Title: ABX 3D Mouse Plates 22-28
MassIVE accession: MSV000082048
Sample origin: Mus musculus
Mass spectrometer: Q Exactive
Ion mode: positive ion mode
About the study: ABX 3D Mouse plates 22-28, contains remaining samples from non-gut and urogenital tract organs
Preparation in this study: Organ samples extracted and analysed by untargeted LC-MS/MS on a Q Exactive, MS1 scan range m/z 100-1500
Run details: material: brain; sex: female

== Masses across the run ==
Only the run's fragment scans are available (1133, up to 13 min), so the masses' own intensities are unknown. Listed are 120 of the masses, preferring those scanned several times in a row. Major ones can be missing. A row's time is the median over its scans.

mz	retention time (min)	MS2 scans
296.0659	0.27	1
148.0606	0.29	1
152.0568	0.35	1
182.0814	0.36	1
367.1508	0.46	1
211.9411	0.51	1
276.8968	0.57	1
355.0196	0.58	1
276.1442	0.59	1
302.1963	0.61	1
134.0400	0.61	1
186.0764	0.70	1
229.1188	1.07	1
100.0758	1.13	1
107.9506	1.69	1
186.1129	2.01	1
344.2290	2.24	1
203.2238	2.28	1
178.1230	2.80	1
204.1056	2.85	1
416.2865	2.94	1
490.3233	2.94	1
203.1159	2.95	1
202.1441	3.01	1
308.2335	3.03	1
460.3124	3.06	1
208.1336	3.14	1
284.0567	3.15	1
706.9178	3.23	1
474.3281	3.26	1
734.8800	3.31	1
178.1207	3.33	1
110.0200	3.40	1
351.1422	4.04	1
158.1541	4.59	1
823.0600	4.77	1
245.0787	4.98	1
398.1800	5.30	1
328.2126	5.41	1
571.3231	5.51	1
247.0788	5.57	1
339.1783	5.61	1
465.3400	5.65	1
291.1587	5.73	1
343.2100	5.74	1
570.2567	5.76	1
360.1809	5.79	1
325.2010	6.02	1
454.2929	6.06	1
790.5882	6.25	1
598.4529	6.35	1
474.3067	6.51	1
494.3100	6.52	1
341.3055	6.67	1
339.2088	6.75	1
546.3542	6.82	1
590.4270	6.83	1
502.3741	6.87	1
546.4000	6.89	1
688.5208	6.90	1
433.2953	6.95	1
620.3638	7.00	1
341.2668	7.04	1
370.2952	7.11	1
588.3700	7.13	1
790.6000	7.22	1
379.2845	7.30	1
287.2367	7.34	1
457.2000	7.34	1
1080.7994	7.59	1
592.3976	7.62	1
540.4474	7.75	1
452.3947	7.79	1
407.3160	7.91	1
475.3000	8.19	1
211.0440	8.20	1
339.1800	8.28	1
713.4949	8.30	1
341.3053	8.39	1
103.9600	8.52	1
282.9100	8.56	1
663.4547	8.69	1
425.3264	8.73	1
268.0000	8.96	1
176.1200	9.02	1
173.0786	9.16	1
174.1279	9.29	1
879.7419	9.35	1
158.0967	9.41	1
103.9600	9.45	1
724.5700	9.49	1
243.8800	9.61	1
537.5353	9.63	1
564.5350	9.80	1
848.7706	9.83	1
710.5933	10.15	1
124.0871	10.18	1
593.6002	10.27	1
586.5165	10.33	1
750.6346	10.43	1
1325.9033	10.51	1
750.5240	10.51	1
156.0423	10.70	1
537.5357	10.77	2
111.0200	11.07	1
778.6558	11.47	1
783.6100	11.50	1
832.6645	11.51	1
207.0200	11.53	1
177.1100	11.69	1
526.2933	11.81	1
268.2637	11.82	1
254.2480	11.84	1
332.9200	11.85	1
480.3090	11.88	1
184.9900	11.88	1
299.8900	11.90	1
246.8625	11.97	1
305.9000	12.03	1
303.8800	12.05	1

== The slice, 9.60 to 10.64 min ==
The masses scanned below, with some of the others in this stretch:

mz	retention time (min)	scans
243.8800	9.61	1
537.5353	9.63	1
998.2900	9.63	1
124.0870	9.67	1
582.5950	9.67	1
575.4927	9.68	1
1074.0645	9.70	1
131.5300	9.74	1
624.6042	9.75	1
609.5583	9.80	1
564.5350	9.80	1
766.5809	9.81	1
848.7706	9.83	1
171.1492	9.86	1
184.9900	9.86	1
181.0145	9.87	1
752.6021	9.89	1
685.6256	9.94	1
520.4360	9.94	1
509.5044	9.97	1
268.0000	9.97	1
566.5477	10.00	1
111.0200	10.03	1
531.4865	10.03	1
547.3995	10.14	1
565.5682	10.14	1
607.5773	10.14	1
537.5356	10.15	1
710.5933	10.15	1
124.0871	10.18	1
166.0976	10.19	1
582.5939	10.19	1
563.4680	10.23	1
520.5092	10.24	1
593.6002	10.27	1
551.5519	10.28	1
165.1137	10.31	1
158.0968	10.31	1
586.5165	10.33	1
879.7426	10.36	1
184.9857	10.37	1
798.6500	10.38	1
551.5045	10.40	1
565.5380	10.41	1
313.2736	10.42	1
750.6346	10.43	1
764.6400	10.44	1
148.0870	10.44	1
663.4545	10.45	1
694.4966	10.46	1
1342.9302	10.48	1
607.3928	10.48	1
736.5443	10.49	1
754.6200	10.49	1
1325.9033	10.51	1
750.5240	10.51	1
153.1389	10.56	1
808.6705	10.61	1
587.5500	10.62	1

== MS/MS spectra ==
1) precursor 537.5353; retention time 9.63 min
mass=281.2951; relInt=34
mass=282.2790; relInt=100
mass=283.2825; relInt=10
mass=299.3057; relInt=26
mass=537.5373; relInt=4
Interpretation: Tentatively N-[2-(hexadecanoylamino)ethyl]hexadecanamide, CCCCCCCCCCCCCCCC(=O)NCCNC(=O)CCCCCCCCCCCCCCC or a related isomer (C34H68N2O2, [M+H]+). (p = 0.68). Class: Fatty Acyls.
Fragment ions: m/z 537.5373 C34H69N2O2+ precursor | m/z 299.3057 C18H39N2O+ | m/z 282.2790 C18H36NO+ | m/z 281.2951 C18H37N2+

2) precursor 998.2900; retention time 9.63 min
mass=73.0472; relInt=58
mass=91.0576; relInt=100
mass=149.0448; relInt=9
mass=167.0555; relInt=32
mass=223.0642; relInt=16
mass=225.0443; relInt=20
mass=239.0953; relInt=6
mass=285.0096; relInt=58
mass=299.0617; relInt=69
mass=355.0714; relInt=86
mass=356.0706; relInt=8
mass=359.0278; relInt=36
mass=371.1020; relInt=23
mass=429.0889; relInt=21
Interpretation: Likely siloxane background ion. (p = 0.95)

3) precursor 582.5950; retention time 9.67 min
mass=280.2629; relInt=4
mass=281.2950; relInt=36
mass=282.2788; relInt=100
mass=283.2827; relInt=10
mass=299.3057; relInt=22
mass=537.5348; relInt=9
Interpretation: Likely N-[2-(hexadecanoylamino)ethyl]octadecanamide, CCCCCCCCCCCCCCCCCC(=O)NCCNC(=O)CCCCCCCCCCCCCCC or a close isomer (C36H72N2O2, [M+NH4]+). (p = 0.71).
Fragment ions: m/z 537.5348 C34H69N2O2+ | m/z 299.3057 C18H39N2O+ | m/z 282.2788 C18H36NO+ | m/z 281.2950 C18H37N2+ | m/z 280.2629 C18H34NO+

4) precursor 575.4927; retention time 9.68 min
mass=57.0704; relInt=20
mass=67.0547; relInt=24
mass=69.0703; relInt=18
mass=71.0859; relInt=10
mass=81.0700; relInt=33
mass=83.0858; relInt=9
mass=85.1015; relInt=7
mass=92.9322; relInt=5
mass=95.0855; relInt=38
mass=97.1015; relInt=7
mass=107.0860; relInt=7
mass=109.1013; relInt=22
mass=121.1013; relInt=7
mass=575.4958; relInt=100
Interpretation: Elutes with scan 1, and the two masses fit one molecule, C34H68N2O2, as [M+H]+ there and [M+K]+ here. From this scan alone: Fragments with one fitting formula: 121.1013 C9H13+, 109.1013 C8H13+, 107.0860 C8H11+, 97.1015 C7H13+, 95.0855 C7H11+, 85.1015 C6H13+, 83.0858 C6H11+, 81.0700 C6H9+, 71.0859 C5H11+, 69.0703 C5H9+, 67.0547 C5H7+, 57.0704 C4H9+. Candidate ion formulas, none certain: C39H63N2O+ 0.43.

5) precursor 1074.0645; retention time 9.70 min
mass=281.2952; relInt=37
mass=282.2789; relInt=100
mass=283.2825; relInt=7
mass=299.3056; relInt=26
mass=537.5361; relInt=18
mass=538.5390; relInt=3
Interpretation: Appears at about the same time as scan 1, and the two masses fit one molecule, C34H68N2O2, as [M+H]+ there and [2M+H]+ here. That would make the ion C68H137N4O4+.
Fragment ions: m/z 299.3056 C18H39N2O+ | m/z 282.2789 C18H36NO+ | m/z 281.2952 C18H37N2+

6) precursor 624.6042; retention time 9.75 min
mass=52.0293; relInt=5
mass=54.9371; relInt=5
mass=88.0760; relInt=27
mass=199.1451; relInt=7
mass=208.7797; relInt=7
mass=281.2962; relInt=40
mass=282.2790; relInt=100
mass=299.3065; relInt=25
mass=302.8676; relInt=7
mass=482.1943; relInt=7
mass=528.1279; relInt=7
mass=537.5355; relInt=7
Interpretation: Fragments with one fitting formula: 88.0760 C4H10NO+. Candidate ion formulas, none certain: C38H78N3O3+ 0.10.

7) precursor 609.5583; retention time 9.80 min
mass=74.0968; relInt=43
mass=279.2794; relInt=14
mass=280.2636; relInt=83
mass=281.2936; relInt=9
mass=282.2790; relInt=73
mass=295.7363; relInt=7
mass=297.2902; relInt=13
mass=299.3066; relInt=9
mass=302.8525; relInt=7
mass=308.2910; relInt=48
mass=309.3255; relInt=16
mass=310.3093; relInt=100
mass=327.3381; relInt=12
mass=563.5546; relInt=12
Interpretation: Ion formula probably C37H73N2O4+. (p = 0.51).
Fragment ions: m/z 327.3381 C20H43N2O+ | m/z 299.3066 C18H39N2O+ | m/z 297.2902 C18H37N2O+ | m/z 282.2790 C18H36NO+ | m/z 280.2636 C18H34NO+ | m/z 279.2794 C18H35N2+ | m/z 74.0968 C4H12N+

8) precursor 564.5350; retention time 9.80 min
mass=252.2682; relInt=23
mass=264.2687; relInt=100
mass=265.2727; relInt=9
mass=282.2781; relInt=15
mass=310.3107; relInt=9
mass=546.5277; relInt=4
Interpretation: [M+H]+ of Cer 18:1;O2/18:1, C36H69NO3 (rule-based lipid annotation). Double-bond positions are not determined.
Fragment ions: m/z 310.3107 C20H40NO+ | m/z 264.2687 C18H34N+ | m/z 252.2682 C17H34N+

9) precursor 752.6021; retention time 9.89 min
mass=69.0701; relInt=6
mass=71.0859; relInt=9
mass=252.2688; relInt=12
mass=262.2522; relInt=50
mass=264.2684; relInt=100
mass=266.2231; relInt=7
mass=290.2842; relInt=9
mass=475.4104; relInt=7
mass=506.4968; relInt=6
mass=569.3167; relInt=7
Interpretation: HexCer 38:3;O2, C44H81NO8, [M+H]+; hexosylceramide by its class-specific fragments. Only the total of carbons and double bonds is known.
Fragment ions: m/z 290.2842 C20H36N+ | m/z 264.2684 C18H34N+ | m/z 252.2688 C17H34N+ | m/z 71.0859 C5H11+ | m/z 69.0701 C5H9+

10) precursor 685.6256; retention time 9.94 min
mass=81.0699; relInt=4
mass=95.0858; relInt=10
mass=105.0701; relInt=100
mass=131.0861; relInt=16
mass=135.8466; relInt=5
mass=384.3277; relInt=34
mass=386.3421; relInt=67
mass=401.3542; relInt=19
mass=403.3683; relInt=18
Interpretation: Likely formula C44H80N2O3 ([M+H]+, ion C44H81N2O3+). (p = 0.83). Class: Fatty Acyls.
Fragment ions: m/z 403.3683 C26H47N2O+ | m/z 401.3542 C26H45N2O+ | m/z 386.3421 C26H44NO+ | m/z 384.3277 C26H42NO+ | m/z 131.0861 C10H11+ | m/z 105.0701 C8H9+ | m/z 95.0858 C7H11+ | m/z 81.0699 C6H9+

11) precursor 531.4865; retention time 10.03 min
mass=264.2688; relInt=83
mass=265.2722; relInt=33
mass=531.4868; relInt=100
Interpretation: Likely formula C32H64N2O2 ([M+Na]+, ion C32H64N2NaO2+). (p = 0.89). Class: Fatty Acyls. Another ion of the same compound would help confirm this.
Fragment ions: m/z 531.4868 C32H64N2NaO2+ precursor | m/z 264.2688 C18H34N+

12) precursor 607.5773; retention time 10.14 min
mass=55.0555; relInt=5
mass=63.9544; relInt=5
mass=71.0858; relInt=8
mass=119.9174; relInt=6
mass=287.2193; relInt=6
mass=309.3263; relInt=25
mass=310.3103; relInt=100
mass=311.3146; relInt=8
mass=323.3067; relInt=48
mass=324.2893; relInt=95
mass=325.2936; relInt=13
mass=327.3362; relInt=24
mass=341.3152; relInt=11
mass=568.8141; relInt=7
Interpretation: Likely formula C38H74N2O3 ([M+H]+, ion C38H75N2O3+). (p = 0.90). Class: Fatty Acyls.
Fragment ions: m/z 324.2893 C20H38NO2+ | m/z 323.3067 C20H39N2O+ | m/z 310.3103 C20H40NO+ | m/z 309.3263 C20H41N2+ | m/z 71.0858 C5H11+

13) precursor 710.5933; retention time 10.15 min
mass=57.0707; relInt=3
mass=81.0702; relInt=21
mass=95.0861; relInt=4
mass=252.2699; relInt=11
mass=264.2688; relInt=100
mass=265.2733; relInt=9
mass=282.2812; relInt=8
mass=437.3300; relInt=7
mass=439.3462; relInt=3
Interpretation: Likely formula C42H81NO8 ([M+H-H2O]+, ion C42H80NO7+). (p = 0.93).
Fragment ions: m/z 264.2688 C18H34N+ | m/z 252.2699 C17H34N+ | m/z 95.0861 C7H11+ | m/z 81.0702 C6H9+

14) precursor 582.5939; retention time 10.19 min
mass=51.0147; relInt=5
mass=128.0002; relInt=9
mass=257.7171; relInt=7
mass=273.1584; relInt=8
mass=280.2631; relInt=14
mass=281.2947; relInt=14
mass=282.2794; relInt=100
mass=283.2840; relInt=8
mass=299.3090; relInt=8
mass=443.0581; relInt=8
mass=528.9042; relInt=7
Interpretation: Composition C36H76N3O2+; not identified further. Another ion of the same compound would help confirm this. (p = 0.96).
Fragment ions: m/z 282.2794 C18H36NO+ | m/z 281.2947 C18H37N2+ | m/z 280.2631 C18H34NO+

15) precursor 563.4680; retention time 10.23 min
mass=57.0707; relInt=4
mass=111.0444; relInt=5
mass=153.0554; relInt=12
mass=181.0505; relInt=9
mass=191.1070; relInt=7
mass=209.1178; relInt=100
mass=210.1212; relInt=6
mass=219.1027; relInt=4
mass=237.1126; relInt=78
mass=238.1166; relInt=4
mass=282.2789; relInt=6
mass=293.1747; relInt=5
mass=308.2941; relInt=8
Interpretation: Likely formula C35H62O5 ([M+H]+, ion C35H63O5+). This scan alone may not settle the call. (p = 0.89).
Fragment ions: m/z 293.1747 C17H25O4+ | m/z 237.1126 C13H17O4+ | m/z 209.1178 C12H17O3+ | m/z 191.1070 C12H15O2+ | m/z 181.0505 C9H9O4+ | m/z 153.0554 C8H9O3+ | m/z 111.0444 C6H7O2+

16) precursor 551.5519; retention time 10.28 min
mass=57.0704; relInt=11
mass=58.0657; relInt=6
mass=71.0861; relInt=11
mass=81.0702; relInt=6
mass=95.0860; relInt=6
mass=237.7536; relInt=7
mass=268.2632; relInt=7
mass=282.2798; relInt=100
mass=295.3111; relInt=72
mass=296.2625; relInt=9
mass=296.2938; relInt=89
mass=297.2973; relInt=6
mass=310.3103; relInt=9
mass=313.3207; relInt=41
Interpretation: Tentatively N-[2-(hexadecanoylamino)ethyl]heptadecanamide, CCCCCCCCCCCCCCCCC(=O)NCCNC(=O)CCCCCCCCCCCCCCC or a related isomer (C35H70N2O2, [M+H]+). (p = 0.53).
Fragment ions: m/z 313.3207 C19H41N2O+ | m/z 310.3103 C20H40NO+ | m/z 295.3111 C19H39N2+ | m/z 282.2798 C18H36NO+ | m/z 268.2632 C17H34NO+ | m/z 95.0860 C7H11+ | m/z 81.0702 C6H9+ | m/z 71.0861 C5H11+ | m/z 58.0657 C3H8N+ | m/z 57.0704 C4H9+

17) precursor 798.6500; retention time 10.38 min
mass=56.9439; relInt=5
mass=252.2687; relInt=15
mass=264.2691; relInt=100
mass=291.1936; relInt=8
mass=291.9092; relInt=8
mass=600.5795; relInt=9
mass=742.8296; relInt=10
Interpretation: A weak lead: HexCer 40:2;O3, C46H87NO9, [M+H]+. Another ion of the same compound would help confirm this. (p = 0.52).
Fragment ions: m/z 264.2691 C18H34N+ | m/z 252.2687 C17H34N+

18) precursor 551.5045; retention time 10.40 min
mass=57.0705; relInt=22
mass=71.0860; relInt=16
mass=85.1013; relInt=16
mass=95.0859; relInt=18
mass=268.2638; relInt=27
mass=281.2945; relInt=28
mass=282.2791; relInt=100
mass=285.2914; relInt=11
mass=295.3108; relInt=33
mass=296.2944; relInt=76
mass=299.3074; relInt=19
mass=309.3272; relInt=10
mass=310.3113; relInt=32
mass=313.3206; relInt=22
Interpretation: Composition C35H67O4+; not identified further. This scan alone may not settle the call. Much of the strong signal is not assigned to this ion.

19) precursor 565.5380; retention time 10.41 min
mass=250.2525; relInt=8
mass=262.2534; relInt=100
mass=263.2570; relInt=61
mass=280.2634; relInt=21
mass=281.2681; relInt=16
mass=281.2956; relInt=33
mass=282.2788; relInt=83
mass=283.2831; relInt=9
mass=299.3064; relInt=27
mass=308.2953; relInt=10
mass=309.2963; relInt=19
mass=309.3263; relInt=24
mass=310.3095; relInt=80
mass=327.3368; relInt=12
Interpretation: Ion formula probably C36H70NO3+. What was isolated is the M+1 isotope of that ion.

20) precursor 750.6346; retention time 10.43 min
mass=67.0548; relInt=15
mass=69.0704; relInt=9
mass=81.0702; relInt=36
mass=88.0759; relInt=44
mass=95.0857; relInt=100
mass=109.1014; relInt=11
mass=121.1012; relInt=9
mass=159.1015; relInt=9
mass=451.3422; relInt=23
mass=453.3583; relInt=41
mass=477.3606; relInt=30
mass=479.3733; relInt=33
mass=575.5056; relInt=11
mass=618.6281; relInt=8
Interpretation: Fragments with one fitting formula: 121.1012 C9H13+, 109.1014 C8H13+, 95.0857 C7H11+, 88.0759 C4H10NO+, 81.0702 C6H9+, 69.0704 C5H9+, 67.0548 C5H7+.

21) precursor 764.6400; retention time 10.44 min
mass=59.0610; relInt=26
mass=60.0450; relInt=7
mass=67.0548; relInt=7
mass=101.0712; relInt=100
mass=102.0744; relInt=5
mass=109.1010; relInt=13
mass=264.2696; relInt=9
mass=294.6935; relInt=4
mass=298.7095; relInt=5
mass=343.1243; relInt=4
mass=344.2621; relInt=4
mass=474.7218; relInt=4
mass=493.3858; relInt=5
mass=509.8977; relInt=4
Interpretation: Fragments with one fitting formula: 109.1010 C8H13+, 101.0712 C4H9N2O+, 67.0548 C5H7+, 60.0450 C2H6NO+, 59.0610 C2H7N2+.

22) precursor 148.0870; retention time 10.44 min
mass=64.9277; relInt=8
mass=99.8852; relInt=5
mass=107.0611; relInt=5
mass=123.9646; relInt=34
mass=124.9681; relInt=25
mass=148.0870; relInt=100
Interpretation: Composition C8H10N3+; not identified further. This scan alone may not settle the call.

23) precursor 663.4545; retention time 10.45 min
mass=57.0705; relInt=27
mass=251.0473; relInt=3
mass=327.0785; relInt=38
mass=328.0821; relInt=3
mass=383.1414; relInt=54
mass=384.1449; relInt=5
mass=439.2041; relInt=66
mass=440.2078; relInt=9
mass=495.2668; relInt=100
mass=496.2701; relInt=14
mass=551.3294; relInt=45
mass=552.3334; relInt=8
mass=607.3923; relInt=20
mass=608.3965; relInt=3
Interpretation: C42H63O4P, [M+H]+: Tris(2,4-di-tert-butylphenyl)phosphate or an isomer (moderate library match). CC(C)(C)c1ccc(OP(=O)(Oc2ccc(C(C)(C)C)cc2C(C)(C)C)Oc2ccc(C(C)(C)C)cc2C(C)(C)C)c(C(C)(C)C)c1. (Organic phosphoric acids and derivatives).
Fragment ions: m/z 607.3923 C38H56O4P+ | m/z 551.3294 C34H48O4P+ | m/z 495.2668 C30H40O4P+ | m/z 439.2041 C26H32O4P+ | m/z 383.1414 C22H24O4P+ | m/z 327.0785 C18H16O4P+

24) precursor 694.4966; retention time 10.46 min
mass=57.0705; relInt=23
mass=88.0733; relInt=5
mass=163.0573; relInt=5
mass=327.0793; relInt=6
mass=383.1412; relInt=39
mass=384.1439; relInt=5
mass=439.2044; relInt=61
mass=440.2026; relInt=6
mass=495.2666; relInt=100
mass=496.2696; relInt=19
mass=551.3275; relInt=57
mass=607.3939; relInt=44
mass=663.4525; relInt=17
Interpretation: Fragments with one fitting formula: 57.0705 C4H9+. Candidate ion formulas, none certain: C43H69NO4P+ 0.21.

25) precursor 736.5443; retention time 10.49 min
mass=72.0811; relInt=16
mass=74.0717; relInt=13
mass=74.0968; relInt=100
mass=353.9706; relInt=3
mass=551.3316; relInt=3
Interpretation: Fragments with one fitting formula: 74.0968 C4H12N+, 74.0717 C2H8N3+, 72.0811 C4H10N+.

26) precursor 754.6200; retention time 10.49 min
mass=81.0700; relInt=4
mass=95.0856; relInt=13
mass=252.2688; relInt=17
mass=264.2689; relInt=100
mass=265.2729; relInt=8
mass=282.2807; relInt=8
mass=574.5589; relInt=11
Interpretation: The fragments point to hexosylceramide: HexCer 18:1;O2/20:1, C44H83NO8, [M+H]+. Double-bond positions are not determined.
Fragment ions: m/z 574.5589 C38H72NO2+ | m/z 282.2807 C18H36NO+ | m/z 264.2689 C18H34N+ | m/z 252.2688 C17H34N+ | m/z 95.0856 C7H11+ | m/z 81.0700 C6H9+

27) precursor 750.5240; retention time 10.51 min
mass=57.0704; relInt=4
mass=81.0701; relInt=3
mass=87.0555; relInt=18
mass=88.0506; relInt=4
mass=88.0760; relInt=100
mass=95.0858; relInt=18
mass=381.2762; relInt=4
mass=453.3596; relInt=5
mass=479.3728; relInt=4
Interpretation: Candidate ion formulas, none certain: C39H73N3NaO9+ 0.77. If right, neutral C39H73N3O9, [M+Na]+. Under C39H73N3NaO9+: fragments: 453.3596 C27H49O5+, 95.0858 C7H11+, 88.0760 C4H10NO+, 87.0555 C3H7N2O+, 57.0704 C4H9+.

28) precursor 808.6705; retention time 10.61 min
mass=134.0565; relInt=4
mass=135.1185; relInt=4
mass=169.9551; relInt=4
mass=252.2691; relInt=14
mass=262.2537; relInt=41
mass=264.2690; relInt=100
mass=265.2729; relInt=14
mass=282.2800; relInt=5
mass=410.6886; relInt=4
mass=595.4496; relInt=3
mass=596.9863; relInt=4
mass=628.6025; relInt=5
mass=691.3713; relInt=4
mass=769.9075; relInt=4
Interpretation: Level 3: HexCer 42:3;O2 | C48H89NO8 | [M+H]+. Sum composition; the individual chains are not resolved.
Fragment ions: m/z 628.6025 C42H78NO2+ | m/z 282.2800 C18H36NO+ | m/z 264.2690 C18H34N+ | m/z 262.2537 C18H32N+ | m/z 252.2691 C17H34N+

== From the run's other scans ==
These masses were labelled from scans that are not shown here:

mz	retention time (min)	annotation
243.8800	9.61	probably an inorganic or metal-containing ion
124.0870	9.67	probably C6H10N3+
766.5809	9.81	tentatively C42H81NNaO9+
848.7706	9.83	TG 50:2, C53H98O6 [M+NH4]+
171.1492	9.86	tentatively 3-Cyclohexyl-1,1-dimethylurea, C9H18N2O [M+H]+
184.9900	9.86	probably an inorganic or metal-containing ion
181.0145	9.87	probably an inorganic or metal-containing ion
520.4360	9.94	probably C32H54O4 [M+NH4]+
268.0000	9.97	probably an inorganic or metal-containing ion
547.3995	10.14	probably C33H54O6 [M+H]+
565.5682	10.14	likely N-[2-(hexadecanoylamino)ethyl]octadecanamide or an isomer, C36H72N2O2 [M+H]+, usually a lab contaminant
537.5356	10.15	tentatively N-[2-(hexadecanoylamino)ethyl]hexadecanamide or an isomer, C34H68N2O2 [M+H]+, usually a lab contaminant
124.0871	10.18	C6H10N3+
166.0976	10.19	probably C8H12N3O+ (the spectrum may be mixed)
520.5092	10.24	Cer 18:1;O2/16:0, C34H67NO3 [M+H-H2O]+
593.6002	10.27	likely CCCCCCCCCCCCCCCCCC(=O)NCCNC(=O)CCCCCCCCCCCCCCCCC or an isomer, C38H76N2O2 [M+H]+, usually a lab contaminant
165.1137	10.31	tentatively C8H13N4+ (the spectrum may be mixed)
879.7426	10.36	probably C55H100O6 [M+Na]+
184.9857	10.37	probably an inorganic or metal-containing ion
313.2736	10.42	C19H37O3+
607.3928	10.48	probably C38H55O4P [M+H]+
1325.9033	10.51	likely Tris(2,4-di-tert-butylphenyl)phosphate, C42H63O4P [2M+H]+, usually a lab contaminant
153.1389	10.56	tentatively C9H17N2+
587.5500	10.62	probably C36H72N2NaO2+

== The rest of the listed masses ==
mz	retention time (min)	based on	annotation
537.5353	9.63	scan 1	tentatively N-[2-(hexadecanoylamino)ethyl]hexadecanamide or an isomer, C34H68N2O2 [M+H]+, usually a lab contaminant
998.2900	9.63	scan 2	probably a siloxane background ion
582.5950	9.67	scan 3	likely N-[2-(hexadecanoylamino)ethyl]octadecanamide or an isomer, C36H72N2O2 [M+NH4]+, usually a lab contaminant
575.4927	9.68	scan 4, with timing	probably [M+K]+ of the molecule that gives 537.5353 (tentatively N-[2-(hexadecanoylamino)ethyl]hexadecanamide or an isomer), usually a lab contaminant
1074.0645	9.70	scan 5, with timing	probably [2M+H]+ of the molecule that gives 537.5353 (tentatively N-[2-(hexadecanoylamino)ethyl]hexadecanamide or an isomer), usually a lab contaminant
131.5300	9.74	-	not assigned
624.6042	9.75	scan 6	not assigned
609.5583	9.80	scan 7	tentatively C37H73N2O4+
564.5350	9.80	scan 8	Cer 18:1;O2/18:1, C36H69NO3 [M+H]+
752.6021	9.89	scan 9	HexCer 38:3;O2, C44H81NO8 [M+H]+
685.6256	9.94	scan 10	probably C44H80N2O3 [M+H]+
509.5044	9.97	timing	probably [M+H]+ of the molecule that gives 531.4865 (C32H64N2O2)
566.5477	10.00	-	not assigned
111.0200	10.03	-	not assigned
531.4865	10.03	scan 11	probably C32H64N2O2 [M+Na]+
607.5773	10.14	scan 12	probably C38H74N2O3 [M+H]+
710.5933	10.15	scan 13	probably C42H81NO8 [M+H-H2O]+
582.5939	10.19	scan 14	probably C36H76N3O2+
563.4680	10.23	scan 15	probably C35H62O5 [M+H]+
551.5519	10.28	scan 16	tentatively N-[2-(hexadecanoylamino)ethyl]heptadecanamide or an isomer, C35H70N2O2 [M+H]+, usually a lab contaminant
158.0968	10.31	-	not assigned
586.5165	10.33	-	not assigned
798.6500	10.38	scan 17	tentatively HexCer 40:2;O3, C46H87NO9 [M+H]+
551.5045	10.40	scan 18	probably C35H67O4+ (the spectrum may be mixed)
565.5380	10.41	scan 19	perhaps an isotope peak of C36H70NO3+
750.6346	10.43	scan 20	not assigned
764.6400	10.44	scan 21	not assigned
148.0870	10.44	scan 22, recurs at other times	probably C8H10N3+ (perhaps background, or a peak's tail)
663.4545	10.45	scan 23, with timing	probably [M+H]+ of the molecule that gives 1325.9033 (likely Tris(2,4-di-tert-butylphenyl)phosphate), usually a lab contaminant
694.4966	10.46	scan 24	not assigned
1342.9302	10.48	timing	probably [2M+NH4]+ of the molecule that gives 1325.9033 (likely Tris(2,4-di-tert-butylphenyl)phosphate), usually a lab contaminant
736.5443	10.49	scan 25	not assigned
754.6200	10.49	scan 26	HexCer 18:1;O2/20:1, C44H83NO8 [M+H]+
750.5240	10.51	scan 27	not assigned
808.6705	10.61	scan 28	HexCer 42:3;O2, C48H89NO8 [M+H]+

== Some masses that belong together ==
- At 9.63 min, 3 masses probably come from one molecule, tentatively N-[2-(hexadecanoylamino)ethyl]hexadecanamide or an isomer (C34H68N2O2), usually a lab contaminant: 537.5353 [M+H]+, 575.4927 [M+K]+ and 1074.0645 [2M+H]+.
- At 10.03 min, 2 masses probably come from one molecule, C32H64N2O2: 531.4865 [M+Na]+ and 509.5044 [M+H]+.
- At 10.51 min, 3 masses probably come from one molecule, likely Tris(2,4-di-tert-butylphenyl)phosphate (C42H63O4P), usually a lab contaminant: 1325.9033 [2M+H]+, 663.4545 [M+H]+ and 1342.9302 [2M+NH4]+.